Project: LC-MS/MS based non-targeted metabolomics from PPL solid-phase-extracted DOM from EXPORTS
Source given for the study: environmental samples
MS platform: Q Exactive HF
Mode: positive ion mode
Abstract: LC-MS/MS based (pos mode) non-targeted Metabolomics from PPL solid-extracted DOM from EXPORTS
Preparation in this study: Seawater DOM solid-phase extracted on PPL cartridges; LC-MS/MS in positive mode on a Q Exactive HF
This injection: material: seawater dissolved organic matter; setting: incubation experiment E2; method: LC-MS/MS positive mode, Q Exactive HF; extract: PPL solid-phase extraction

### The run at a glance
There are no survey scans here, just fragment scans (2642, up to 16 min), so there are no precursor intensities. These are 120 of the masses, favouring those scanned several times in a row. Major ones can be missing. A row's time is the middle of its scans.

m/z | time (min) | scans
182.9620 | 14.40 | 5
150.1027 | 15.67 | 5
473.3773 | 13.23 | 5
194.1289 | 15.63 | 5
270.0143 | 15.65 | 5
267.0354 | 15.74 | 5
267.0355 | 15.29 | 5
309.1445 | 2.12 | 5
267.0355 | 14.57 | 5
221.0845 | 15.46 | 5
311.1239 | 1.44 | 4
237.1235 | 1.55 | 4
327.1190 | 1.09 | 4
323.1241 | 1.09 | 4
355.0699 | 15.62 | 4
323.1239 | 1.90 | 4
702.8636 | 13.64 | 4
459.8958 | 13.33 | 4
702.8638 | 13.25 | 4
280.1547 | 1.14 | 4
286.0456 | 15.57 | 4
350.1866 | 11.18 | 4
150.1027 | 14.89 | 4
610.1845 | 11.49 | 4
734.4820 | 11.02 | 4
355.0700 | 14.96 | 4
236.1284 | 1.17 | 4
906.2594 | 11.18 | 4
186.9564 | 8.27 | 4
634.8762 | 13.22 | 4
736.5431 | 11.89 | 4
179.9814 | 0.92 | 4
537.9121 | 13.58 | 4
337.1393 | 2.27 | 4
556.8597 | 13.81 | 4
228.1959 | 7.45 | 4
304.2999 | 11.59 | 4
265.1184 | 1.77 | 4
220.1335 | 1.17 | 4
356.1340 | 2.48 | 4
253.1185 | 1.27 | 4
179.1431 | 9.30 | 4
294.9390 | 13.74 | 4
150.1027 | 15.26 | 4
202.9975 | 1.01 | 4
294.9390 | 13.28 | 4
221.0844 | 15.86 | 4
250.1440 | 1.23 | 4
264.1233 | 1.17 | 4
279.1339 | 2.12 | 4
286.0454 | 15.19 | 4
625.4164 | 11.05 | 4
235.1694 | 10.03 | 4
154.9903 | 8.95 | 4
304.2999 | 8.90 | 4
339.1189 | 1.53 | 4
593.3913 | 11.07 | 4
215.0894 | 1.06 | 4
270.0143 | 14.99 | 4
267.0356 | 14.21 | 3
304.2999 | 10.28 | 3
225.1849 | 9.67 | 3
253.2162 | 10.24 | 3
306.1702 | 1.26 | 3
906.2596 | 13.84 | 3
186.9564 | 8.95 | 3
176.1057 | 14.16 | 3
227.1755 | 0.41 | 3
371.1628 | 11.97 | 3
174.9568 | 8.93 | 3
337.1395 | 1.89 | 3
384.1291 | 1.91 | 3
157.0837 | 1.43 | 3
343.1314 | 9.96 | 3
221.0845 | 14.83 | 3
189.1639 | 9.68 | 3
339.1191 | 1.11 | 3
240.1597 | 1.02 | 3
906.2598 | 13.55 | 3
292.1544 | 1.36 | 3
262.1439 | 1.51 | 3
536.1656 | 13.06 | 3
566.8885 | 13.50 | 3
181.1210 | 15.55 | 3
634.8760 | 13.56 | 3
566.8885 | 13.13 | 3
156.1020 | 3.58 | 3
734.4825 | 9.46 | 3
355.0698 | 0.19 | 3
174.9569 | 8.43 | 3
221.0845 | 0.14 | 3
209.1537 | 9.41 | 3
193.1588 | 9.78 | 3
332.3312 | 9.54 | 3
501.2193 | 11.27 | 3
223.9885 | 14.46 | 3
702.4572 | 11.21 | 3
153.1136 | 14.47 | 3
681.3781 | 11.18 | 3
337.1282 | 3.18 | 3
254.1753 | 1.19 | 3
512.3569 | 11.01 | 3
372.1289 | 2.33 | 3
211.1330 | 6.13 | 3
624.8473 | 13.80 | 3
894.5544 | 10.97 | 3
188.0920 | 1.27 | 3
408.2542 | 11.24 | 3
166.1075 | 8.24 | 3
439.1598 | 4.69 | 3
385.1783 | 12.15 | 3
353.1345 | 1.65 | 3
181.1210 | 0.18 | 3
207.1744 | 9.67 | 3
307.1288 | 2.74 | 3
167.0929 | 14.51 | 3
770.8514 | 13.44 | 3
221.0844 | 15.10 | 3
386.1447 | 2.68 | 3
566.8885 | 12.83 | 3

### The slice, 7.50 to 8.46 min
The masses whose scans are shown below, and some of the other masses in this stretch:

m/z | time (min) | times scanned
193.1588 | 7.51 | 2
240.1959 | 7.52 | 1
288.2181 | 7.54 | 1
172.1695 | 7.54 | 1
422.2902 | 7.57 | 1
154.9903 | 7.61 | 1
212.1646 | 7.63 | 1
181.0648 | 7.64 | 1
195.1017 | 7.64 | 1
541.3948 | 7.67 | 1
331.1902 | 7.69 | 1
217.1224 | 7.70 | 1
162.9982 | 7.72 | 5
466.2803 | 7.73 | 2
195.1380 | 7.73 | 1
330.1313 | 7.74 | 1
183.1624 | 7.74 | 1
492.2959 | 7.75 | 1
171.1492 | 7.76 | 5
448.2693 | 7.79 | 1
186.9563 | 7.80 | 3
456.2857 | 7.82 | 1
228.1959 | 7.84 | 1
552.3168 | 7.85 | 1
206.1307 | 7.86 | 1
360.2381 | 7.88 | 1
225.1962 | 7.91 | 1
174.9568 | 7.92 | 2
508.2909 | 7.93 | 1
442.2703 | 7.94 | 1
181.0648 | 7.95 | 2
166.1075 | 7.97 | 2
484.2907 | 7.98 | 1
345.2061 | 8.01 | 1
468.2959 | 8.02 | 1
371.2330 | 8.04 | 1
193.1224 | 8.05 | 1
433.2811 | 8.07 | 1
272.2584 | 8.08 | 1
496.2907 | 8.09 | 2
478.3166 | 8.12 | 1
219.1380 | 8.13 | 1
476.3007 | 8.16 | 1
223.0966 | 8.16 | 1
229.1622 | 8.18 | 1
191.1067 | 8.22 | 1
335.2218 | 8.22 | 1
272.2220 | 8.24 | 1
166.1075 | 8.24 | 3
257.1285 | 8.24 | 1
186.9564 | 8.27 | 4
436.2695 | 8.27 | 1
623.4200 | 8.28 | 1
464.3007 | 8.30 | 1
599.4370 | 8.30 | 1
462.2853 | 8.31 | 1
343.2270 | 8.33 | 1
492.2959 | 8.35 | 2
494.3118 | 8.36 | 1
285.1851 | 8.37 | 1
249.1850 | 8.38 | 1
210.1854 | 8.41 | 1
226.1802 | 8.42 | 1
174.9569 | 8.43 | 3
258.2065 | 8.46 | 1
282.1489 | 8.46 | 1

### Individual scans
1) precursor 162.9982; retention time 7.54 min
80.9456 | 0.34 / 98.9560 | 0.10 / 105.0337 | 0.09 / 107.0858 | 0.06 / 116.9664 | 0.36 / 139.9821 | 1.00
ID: Reads as inorganic or metal-containing ion. This scan alone may not settle the call.

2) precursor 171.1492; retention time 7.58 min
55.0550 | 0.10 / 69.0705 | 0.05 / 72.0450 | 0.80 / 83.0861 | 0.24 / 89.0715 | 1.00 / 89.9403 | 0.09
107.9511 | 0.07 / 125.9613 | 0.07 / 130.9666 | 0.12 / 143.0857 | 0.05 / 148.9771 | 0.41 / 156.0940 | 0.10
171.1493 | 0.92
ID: Ion C9H19N2O+, likely [M+H]+ of C9H18N2O; structure open.
Chance of each structure for C9H18N2O [M+H]+: 3-Cyclohexyl-1,1-dimethylurea, CN(C)C(=O)NC1CCCCC1 (49%); other (51%)
Assigned peaks: 171.1493 C9H19N2O+ precursor; 89.0715 C3H9N2O+; 83.0861 C6H11+; 72.0450 C3H6NO+; 69.0705 C5H9+; 55.0550 C4H7+

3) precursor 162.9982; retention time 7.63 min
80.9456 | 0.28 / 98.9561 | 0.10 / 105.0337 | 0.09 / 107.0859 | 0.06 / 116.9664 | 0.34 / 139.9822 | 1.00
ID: Reads as inorganic or metal-containing ion.

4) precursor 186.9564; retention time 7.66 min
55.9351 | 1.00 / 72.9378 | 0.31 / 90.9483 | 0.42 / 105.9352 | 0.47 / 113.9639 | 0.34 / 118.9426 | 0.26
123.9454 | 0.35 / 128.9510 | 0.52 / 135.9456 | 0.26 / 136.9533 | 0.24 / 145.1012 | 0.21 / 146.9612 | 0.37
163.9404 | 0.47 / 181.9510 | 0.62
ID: Reads as inorganic or metal-containing ion.

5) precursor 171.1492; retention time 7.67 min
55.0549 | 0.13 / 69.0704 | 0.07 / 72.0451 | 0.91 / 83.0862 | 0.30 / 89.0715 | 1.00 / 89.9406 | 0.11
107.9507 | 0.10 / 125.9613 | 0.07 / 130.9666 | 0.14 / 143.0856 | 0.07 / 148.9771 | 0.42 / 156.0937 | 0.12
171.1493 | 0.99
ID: Ion C9H19N2O+, likely [M+H]+ of C9H18N2O; structure open.
Chance of each structure for C9H18N2O [M+H]+: 3-Cyclohexyl-1,1-dimethylurea, CN(C)C(=O)NC1CCCCC1 (49%); other (51%)
Assigned peaks: 171.1493 C9H19N2O+ precursor; 89.0715 C3H9N2O+; 83.0862 C6H11+; 72.0451 C3H6NO+; 69.0704 C5H9+; 55.0549 C4H7+

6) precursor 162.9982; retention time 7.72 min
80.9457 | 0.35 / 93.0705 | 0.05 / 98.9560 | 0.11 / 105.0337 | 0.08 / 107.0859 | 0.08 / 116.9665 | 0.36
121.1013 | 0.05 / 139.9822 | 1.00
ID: Reads as inorganic or metal-containing ion. This scan alone may not settle the call.

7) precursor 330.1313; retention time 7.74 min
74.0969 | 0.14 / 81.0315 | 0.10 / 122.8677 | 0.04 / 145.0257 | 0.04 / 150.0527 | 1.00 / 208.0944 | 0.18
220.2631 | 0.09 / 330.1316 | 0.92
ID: Tentative composition C16H21NNaO5+.
Assigned peaks: 330.1316 C16H21NNaO5+ precursor; 208.0944 C9H15NNaO3+; 150.0527 C6H9NNaO2+; 145.0257 C7H6NaO2+; 81.0315 C3H6NaO+; 74.0969 C4H12N+

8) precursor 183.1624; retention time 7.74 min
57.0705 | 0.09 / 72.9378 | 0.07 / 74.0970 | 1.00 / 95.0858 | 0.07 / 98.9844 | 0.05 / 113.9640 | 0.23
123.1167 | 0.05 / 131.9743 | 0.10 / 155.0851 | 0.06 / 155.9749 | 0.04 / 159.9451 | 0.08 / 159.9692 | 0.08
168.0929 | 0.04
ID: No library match. No formula scored well. Small ions: 74.0970 C4H12N+.

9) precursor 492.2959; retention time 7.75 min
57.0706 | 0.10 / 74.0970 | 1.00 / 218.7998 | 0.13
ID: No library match. Formula candidates: C27H42NO7+ 0.33. Small ions: 74.0970 C4H12N+.

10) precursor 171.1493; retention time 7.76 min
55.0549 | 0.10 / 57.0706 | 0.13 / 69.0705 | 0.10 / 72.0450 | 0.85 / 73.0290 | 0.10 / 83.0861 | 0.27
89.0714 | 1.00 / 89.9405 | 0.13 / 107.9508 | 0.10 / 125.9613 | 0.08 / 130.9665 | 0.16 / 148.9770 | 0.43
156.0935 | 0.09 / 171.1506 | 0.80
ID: Ion C9H19N2O+, likely [M+H]+ of C9H18N2O; structure open.
Chance of each structure for C9H18N2O [M+H]+: 3-Cyclohexyl-1,1-dimethylurea, CN(C)C(=O)NC1CCCCC1 (49%); other (51%)
Assigned peaks: 171.1506 C9H19N2O+ precursor; 89.0714 C3H9N2O+; 83.0861 C6H11+; 72.0450 C3H6NO+; 69.0705 C5H9+; 57.0706 C4H9+; 55.0549 C4H7+

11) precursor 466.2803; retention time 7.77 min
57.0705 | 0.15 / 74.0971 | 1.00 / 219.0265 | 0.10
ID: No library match. No formula scored well. Small ions: 74.0971 C4H12N+, 57.0705 C4H9+.

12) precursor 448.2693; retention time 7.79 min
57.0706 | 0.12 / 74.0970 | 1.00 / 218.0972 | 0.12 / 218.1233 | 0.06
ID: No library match. Formula candidates: C25H38NO6+ 0.49. Small ions: 74.0970 C4H12N+.

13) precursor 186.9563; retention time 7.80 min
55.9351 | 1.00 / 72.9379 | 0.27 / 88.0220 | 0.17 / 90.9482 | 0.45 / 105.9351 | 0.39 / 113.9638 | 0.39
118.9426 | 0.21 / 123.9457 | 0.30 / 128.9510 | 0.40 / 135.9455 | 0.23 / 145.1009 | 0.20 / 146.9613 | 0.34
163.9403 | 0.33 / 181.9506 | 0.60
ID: Reads as inorganic or metal-containing ion.

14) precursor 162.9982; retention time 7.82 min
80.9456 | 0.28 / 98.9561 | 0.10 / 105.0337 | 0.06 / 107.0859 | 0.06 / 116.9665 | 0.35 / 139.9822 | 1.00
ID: Reads as inorganic or metal-containing ion. This scan alone may not settle the call.

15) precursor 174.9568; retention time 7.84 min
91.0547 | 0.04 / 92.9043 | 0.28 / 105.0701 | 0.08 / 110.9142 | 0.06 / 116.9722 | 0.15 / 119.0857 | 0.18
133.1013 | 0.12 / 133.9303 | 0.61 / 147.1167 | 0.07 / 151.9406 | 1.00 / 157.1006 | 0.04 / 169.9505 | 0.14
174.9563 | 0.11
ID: Reads as inorganic or metal-containing ion.

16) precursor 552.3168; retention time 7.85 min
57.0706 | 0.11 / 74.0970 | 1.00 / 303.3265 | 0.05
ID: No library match. Formula candidates: C29H46NO9+ 0.42. Small ions: 74.0970 C4H12N+.

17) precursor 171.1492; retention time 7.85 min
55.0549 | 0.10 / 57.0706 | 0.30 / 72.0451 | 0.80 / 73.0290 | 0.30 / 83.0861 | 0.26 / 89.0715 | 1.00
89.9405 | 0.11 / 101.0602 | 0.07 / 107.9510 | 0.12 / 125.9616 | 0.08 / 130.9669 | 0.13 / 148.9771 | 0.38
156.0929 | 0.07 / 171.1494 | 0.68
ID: Ion C9H19N2O+, likely [M+H]+ of C9H18N2O; structure open.
Chance of each structure for C9H18N2O [M+H]+: 3-Cyclohexyl-1,1-dimethylurea, CN(C)C(=O)NC1CCCCC1 (48%); other (52%)
Assigned peaks: 171.1494 C9H19N2O+ precursor; 89.0715 C3H9N2O+; 83.0861 C6H11+; 72.0451 C3H6NO+; 57.0706 C4H9+; 55.0549 C4H7+

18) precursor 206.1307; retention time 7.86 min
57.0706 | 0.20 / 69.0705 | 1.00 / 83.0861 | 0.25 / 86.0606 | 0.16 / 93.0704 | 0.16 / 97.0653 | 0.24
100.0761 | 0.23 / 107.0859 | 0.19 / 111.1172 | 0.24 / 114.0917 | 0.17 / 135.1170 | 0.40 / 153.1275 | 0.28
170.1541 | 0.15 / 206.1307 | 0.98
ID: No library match. No formula scored well. Mass differences fit HCl to 170.1541. Small ions: 170.1541 C10H20NO+, 153.1275 C10H17O+, 135.1170 C10H15+, 114.0917 C6H12NO+, 111.1172 C8H15+, 107.0859 C8H11+, 100.0761 C5H10NO+, 97.0653 C6H9O+, 93.0704 C7H9+, 86.0606 C4H8NO+, 83.0861 C6H11+, 69.0705 C5H9+.

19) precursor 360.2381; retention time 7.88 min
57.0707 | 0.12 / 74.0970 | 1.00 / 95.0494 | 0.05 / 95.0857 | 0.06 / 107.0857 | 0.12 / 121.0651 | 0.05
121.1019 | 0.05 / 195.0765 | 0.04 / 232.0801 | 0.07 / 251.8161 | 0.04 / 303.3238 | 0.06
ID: Tentative composition C18H34NO6+.
Assigned peaks: 121.1019 C9H13+; 121.0651 C8H9O+; 107.0857 C8H11+; 95.0857 C7H11+; 95.0494 C6H7O+; 74.0970 C4H12N+; 57.0707 C4H9+

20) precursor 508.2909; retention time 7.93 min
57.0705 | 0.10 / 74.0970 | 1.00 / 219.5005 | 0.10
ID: Tentative composition C27H42NO8+.
Assigned peaks: 74.0970 C4H12N+; 57.0705 C4H9+

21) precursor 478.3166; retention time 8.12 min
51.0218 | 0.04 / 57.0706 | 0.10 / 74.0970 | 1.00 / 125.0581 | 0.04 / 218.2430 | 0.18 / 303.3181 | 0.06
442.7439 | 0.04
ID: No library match. Formula candidates: C27H44NO6+ 0.54. Assuming C27H44NO6+: fragments: 74.0970 C4H12N+, 57.0706 C4H9+.

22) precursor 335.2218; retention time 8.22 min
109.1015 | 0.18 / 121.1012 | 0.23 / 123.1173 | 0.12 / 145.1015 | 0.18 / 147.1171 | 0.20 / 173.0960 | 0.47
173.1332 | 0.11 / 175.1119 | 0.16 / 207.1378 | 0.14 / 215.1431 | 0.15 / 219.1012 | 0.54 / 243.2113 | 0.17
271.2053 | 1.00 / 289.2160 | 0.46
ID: Ion C20H31O4+, likely [M+H]+ of C20H30O4; structure open.
Assigned peaks: 243.2113 C18H27+; 215.1431 C15H19O+; 207.1378 C13H19O2+; 175.1119 C12H15O+; 173.1332 C13H17+; 173.0960 C12H13O+; 147.1171 C11H15+; 145.1015 C11H13+; 123.1173 C9H15+; 121.1012 C9H13+; 109.1015 C8H13+

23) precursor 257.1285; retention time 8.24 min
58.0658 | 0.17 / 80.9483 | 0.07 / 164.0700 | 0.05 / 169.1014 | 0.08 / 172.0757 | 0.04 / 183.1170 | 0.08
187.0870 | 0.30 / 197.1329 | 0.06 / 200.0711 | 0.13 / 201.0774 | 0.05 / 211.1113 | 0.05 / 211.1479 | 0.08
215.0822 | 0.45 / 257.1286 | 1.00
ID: [M+H]+ of C15H16N2O2. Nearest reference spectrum IPPD-Q, CC(C)NC1=CC(=O)C(Nc2ccccc2)=CC1=O; the fit is partial, so an isomer is as likely.
Assigned peaks: 257.1286 C15H17N2O2+ precursor; 215.0822 C12H11N2O2+; 200.0711 C12H10NO2+; 187.0870 C11H11N2O+; 172.0757 C11H10NO+; 58.0658 C3H8N+

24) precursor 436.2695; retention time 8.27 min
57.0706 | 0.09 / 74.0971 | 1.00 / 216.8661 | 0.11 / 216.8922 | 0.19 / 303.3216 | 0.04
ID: Tentative composition C24H38NO6+. This scan alone may not settle the call.
Assigned peaks: 74.0971 C4H12N+; 57.0706 C4H9+

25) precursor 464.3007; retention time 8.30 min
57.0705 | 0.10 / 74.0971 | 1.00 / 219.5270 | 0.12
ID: Tentative composition C26H42NO6+.
Assigned peaks: 74.0971 C4H12N+; 57.0705 C4H9+

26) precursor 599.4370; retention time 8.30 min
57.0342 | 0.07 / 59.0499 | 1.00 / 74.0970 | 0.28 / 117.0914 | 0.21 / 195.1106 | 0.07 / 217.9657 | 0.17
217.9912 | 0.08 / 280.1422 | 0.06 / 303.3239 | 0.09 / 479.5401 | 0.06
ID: [M+H]+ of C30H62O11; a weak lead is PPG (10), CC(O)COC(C)COC(C)COC(C)COC(C)COC(C)COC(C)COC(C)COC(C)COC(C)CO or something close to it. Another ion of the same compound would help confirm this.
Assigned peaks: 117.0914 C6H13O2+; 59.0499 C3H7O+; 57.0342 C3H5O+

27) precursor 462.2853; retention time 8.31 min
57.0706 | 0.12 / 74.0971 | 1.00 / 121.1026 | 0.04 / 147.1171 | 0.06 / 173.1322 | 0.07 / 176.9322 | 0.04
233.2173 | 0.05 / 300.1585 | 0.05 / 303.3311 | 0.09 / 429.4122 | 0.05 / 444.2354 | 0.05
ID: Tentative composition C26H40NO6+. This scan alone may not settle the call.
Assigned peaks: 173.1322 C13H17+; 147.1171 C11H15+; 121.1026 C9H13+; 74.0971 C4H12N+; 57.0706 C4H9+

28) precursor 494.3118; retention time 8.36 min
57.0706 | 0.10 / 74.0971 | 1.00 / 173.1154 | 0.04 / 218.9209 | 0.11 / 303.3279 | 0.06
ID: Tentative composition C27H44NO7+. Another ion of the same compound would help confirm this.
Assigned peaks: 74.0971 C4H12N+; 57.0706 C4H9+

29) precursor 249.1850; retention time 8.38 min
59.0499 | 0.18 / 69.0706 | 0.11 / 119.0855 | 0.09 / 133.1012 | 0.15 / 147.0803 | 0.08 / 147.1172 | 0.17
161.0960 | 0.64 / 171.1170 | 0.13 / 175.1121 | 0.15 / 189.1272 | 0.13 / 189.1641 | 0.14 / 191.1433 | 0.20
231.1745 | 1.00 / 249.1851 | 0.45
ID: Ion C16H25O2+, likely [M+H]+ of C16H24O2; structure open.
Assigned peaks: 249.1851 C16H25O2+ precursor; 231.1745 C16H23O+; 191.1433 C13H19O+; 189.1641 C14H21+; 189.1272 C13H17O+; 175.1121 C12H15O+; 171.1170 C13H15+; 161.0960 C11H13O+; 147.1172 C11H15+; 147.0803 C10H11O+; 133.1012 C10H13+; 119.0855 C9H11+; 69.0706 C5H9+; 59.0499 C3H7O+

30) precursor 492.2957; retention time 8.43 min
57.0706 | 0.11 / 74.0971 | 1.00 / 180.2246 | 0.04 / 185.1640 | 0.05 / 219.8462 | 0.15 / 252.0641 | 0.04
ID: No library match. Formula candidates: C27H42NO7+ 0.24. Small ions: 74.0971 C4H12N+.

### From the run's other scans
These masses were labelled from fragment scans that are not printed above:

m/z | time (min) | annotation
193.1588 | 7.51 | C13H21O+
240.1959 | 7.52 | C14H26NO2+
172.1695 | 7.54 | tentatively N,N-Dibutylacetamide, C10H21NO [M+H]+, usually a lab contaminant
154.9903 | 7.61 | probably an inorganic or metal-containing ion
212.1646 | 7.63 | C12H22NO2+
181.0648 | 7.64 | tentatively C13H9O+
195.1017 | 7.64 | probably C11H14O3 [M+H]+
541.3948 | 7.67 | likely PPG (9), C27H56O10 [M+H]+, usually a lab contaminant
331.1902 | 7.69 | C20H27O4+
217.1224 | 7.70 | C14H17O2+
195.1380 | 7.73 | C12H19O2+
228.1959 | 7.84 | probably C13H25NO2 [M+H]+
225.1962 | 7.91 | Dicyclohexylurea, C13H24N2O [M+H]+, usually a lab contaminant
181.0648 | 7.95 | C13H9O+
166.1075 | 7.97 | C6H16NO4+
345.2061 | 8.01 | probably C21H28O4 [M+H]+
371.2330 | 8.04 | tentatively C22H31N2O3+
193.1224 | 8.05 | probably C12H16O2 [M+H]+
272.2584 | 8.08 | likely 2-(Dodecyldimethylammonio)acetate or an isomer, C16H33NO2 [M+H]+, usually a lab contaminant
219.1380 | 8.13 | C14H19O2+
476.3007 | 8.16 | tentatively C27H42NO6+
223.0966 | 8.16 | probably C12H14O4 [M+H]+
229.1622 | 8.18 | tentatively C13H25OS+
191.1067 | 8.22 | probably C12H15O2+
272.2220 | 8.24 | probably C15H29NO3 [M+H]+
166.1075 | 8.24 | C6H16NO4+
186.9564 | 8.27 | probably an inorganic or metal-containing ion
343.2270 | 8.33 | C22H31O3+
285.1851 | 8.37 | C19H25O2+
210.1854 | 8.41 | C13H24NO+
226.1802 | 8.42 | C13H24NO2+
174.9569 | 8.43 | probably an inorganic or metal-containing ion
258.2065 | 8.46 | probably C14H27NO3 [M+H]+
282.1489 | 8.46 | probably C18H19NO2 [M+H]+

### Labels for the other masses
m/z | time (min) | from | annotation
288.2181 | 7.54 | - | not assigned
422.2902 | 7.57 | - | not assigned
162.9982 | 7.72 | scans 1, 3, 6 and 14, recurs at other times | probably an inorganic or metal-containing ion (perhaps background, or a peak's tail)
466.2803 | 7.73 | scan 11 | not assigned
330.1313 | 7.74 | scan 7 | tentatively C16H21NNaO5+
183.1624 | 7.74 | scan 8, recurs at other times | not assigned (perhaps background, or a peak's tail)
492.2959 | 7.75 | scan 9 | not assigned
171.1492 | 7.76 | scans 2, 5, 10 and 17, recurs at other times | probably C9H18N2O [M+H]+ (perhaps background, or a peak's tail)
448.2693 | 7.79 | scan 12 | not assigned
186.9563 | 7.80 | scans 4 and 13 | probably an inorganic or metal-containing ion
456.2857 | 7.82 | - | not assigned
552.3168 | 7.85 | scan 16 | not assigned
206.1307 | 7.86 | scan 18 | not assigned
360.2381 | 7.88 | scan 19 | tentatively C18H34NO6+
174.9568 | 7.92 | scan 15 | probably an inorganic or metal-containing ion
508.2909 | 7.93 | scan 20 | tentatively C27H42NO8+
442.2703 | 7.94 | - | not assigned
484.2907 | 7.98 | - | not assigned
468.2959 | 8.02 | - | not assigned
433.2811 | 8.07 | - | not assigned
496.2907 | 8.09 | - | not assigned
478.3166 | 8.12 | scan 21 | not assigned
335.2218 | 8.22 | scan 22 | probably C20H30O4 [M+H]+
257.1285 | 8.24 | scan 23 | tentatively IPPD-Q or an isomer, C15H16N2O2 [M+H]+, usually a lab contaminant
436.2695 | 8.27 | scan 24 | tentatively C24H38NO6+
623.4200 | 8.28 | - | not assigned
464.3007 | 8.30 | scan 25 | tentatively C26H42NO6+
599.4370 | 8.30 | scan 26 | tentatively PPG (10) or an isomer, C30H62O11 [M+H]+, usually a lab contaminant
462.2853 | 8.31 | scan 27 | tentatively C26H40NO6+
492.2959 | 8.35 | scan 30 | not assigned
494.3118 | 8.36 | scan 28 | tentatively C27H44NO7+
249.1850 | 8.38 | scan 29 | probably C16H24O2 [M+H]+